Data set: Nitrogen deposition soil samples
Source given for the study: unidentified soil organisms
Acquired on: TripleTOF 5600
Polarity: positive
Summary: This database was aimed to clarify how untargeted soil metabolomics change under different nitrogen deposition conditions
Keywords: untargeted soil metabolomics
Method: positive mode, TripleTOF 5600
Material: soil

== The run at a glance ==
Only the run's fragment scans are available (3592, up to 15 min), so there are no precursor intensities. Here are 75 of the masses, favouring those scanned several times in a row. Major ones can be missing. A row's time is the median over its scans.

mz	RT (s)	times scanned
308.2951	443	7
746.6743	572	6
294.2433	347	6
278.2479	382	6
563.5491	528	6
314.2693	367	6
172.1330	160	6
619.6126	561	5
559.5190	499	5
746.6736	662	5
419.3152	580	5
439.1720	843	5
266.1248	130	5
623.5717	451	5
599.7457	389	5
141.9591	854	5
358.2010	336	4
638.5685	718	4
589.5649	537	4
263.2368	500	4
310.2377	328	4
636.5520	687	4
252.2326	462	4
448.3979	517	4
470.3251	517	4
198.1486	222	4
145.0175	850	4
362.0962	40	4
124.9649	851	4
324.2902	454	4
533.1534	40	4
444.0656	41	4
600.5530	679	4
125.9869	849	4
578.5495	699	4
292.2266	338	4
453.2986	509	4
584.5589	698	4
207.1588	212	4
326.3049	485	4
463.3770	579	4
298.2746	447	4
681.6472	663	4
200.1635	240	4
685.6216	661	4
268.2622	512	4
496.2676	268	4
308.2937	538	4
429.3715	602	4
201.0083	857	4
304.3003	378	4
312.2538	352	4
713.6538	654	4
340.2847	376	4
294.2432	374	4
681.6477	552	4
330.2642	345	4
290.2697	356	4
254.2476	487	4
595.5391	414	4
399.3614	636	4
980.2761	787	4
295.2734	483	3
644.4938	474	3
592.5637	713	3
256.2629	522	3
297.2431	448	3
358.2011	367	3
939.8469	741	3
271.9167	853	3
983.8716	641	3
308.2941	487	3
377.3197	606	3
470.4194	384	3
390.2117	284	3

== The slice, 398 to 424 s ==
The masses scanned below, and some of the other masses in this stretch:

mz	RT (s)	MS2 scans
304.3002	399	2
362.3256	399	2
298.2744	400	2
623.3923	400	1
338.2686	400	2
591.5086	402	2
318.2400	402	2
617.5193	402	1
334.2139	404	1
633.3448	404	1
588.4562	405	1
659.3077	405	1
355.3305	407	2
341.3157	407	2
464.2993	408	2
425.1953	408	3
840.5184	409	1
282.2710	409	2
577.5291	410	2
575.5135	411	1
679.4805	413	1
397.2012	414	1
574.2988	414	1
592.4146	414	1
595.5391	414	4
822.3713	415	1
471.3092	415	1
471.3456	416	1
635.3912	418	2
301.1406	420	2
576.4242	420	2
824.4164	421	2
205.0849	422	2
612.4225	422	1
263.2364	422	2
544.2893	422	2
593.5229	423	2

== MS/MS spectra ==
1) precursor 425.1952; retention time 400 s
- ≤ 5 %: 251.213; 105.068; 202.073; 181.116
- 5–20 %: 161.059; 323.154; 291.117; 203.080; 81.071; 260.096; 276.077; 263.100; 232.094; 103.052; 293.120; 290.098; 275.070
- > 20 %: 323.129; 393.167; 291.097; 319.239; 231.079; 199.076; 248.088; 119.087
Best ion formula, uncertain: C25H29O6+. (p = 0.80).
Annotated peaks: 81.071 C6H9+; 105.068 C8H9+; 161.059 C10H9O2+; 199.076 C13H11O2+; 231.079 C17H11O+; 291.117 C23H15+; 323.129 C20H19O4+; 393.167 C24H25O5+ (loss of CH4O)

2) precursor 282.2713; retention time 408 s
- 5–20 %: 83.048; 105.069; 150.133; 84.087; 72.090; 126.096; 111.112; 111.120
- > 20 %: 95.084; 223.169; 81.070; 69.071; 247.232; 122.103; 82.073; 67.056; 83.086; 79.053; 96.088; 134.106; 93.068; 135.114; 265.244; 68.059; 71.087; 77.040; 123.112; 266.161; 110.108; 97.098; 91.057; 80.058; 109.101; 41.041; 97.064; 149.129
Precursor loses NH3 to 265.244. Small ions: 77.040 C6H5+, 71.087 C5H11+, 69.071 C5H9+. No confident formula. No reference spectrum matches.

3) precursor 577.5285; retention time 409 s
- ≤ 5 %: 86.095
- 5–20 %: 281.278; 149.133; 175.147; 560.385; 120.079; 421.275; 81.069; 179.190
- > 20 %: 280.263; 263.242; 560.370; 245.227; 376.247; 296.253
Best ion formula, uncertain: C36H69N2O3+. Another ion of the same compound would help confirm this. Some main peaks are unassigned, so the spectrum may be mixed.

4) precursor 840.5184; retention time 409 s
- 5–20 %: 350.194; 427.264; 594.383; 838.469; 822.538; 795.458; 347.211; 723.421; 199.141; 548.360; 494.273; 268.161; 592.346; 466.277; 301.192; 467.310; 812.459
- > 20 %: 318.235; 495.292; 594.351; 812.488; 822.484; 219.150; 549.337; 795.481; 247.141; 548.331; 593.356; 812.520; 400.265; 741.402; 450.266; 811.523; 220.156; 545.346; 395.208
Precursor loses CO to 812.520, C2H4 to 812.488, C2H7N to 795.458. No confident formula. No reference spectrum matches.

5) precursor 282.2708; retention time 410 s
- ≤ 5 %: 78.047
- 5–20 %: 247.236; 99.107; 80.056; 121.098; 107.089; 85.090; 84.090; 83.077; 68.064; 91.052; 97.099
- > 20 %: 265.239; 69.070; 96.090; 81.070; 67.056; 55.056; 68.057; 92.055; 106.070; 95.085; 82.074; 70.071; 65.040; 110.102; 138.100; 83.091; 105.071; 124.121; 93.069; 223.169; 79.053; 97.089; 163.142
Best ion formula, uncertain: C18H34NO+. What was isolated is the M+2 isotope of that ion.

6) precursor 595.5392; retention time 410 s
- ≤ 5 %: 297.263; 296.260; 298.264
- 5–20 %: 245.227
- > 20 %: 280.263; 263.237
Best ion formula, uncertain: C36H71N2O4+. (p = 0.65).
Annotated peaks: 245.227 C18H29+; 263.237 C18H31O+; 280.263 C18H34NO+; 296.260 C18H34NO2+

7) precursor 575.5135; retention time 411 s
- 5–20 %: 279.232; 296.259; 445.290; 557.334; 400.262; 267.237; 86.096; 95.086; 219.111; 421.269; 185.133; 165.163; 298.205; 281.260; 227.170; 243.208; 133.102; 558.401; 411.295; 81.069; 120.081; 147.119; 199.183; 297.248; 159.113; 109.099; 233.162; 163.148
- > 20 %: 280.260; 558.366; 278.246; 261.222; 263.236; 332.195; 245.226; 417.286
Small ions: 133.102 C10H13+, 120.081 C8H10N+, 95.086 C7H11+, 86.096 C5H12N+. No confident formula. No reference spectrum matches.

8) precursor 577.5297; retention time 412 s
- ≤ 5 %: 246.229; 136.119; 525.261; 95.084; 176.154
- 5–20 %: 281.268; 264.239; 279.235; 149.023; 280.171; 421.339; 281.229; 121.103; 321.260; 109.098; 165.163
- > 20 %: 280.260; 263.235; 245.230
Best ion formula, uncertain: C36H69N2O3+. Another ion of the same compound would help confirm this. Some main peaks are unassigned, so the spectrum may be mixed.

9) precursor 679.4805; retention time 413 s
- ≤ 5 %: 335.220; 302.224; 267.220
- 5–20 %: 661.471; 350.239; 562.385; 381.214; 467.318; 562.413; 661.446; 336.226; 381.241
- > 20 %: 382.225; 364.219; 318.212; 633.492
Precursor loses H2O to 661.471. Ranked ion formulas (unconfirmed): C38H68N2O6P+ 0.13. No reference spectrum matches.

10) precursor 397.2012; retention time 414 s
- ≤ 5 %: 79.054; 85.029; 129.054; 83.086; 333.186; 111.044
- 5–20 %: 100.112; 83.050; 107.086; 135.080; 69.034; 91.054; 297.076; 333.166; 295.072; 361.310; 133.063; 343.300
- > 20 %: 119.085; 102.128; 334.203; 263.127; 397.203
Best ion formula, uncertain: C24H29O5+. Another ion of the same compound would help confirm this. (p = 0.63).
Annotated peaks: 69.034 C4H5O+; 79.054 C6H7+; 83.050 C5H7O+; 83.086 C6H11+; 85.029 C4H5O2+; 91.054 C7H7+; 107.086 C8H11+; 111.044 C6H7O2+; 119.085 C9H11+; 129.054 C6H9O3+; 133.063 C9H9O+; 135.080 C9H11O+; 263.127 C15H19O4+; 297.076 C17H13O5+; 333.186 C23H25O2+ (loss of CH2O2 + H2O); 397.203 precursor

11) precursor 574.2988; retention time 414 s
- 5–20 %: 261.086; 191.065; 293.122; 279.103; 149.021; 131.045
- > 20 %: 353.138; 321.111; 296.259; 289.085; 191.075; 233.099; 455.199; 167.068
The ion is C31H44NO9+. (p = 0.98). Class: 2-arylbenzofuran flavonoids.
Annotated peaks: 279.103 C18H15O3+; 289.085 C19H13O3+; 293.122 C12H21O8+; 296.259 C18H34NO2+; 353.138 C21H21O5+

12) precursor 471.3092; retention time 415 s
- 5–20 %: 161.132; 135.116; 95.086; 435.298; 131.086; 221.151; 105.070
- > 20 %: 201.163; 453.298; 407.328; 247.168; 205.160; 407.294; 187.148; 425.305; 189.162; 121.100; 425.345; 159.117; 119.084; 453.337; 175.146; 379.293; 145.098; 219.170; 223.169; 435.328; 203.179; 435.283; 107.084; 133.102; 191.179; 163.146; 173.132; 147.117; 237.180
Best ion formula, uncertain: C29H43O5+. (p = 0.86).
Annotated peaks: 95.086 C7H11+; 105.070 C8H9+; 107.084 C8H11+; 119.084 C9H11+; 121.100 C9H13+; 131.086 C10H11+; 133.102 C10H13+; 135.116 C10H15+; 147.117 C11H15+; 159.117 C12H15+; 161.132 C12H17+; 173.132 C13H17+; 187.148 C14H19+; 191.179 C14H23+; 201.163 C15H21+; 203.179 C15H23+; 205.160 C14H21O+; 223.169 C14H23O2+; 247.168 C16H23O2+; 407.294 C28H39O2+ (loss of CH2O2 + H2O); 425.305 C28H41O3+ (loss of CH2O2); 453.298 C29H41O4+ (loss of H2O)

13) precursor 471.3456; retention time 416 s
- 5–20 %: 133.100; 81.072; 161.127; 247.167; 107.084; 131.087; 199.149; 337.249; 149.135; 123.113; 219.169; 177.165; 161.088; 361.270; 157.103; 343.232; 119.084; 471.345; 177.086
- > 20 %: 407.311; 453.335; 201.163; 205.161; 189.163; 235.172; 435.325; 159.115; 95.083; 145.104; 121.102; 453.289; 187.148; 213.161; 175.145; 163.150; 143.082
The ion is C30H47O4+. Some main peaks are unassigned, so the spectrum may be mixed.

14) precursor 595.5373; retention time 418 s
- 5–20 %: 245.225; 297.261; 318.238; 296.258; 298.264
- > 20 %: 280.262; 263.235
Best ion formula, uncertain: C36H71N2O4+. (p = 0.65).
Annotated peaks: 280.262 C18H34NO+; 296.258 C18H34NO2+

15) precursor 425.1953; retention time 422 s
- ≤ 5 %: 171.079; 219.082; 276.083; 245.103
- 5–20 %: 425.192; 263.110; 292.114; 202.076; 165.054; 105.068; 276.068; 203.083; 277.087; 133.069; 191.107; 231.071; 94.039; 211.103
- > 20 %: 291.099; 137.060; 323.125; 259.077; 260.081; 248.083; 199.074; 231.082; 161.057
Ion C25H29O6+, likely [M+H]+ of C25H28O6; structure open. (p = 0.74). Class: 2-arylbenzofuran flavonoids.
Candidates for C25H30O7 [M+H-H2O]+, with the chance of each: COc1cc(C2Oc3c(OC)cc(C=CCO)cc3C2COC(=O)CC(C)C)ccc1O (in silico) (0.11); other (0.89)
Annotated peaks: 137.060 C8H9O2+; 165.054 C9H9O3+; 171.079 C12H11O+; 191.107 C12H15O2+; 199.074 C13H11O2+; 219.082 C16H11O+; 231.082 C17H11O+; 245.103 C11H17O6+; 277.087 C18H13O3+; 291.099 C19H15O3+; 323.125 C20H19O4+; 425.192 precursor

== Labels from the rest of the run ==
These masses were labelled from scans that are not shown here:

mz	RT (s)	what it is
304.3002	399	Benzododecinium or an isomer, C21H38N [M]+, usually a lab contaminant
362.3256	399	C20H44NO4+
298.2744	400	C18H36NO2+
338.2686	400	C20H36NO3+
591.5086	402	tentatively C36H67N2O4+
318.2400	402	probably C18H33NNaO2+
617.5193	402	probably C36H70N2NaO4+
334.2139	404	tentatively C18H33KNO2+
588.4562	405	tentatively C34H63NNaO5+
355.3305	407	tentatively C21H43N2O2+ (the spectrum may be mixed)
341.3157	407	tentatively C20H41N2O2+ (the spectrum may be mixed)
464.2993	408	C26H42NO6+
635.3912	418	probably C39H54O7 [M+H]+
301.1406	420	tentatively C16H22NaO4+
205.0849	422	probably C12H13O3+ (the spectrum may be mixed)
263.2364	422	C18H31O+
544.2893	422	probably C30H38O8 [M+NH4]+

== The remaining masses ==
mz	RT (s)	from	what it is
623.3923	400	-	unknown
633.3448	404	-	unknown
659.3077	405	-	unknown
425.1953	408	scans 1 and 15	probably C25H28O6 [M+H]+
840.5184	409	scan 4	unknown
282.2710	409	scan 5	perhaps an isotope peak of C18H34NO+
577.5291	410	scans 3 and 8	tentatively C36H69N2O3+ (the spectrum may be mixed)
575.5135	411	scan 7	unknown
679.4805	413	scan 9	unknown
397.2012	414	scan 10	tentatively C24H29O5+
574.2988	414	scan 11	C31H44NO9+
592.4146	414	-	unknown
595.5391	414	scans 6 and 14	tentatively C36H71N2O4+
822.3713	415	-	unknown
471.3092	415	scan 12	tentatively C29H43O5+
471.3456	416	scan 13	probably C30H47O4+ (the spectrum may be mixed)
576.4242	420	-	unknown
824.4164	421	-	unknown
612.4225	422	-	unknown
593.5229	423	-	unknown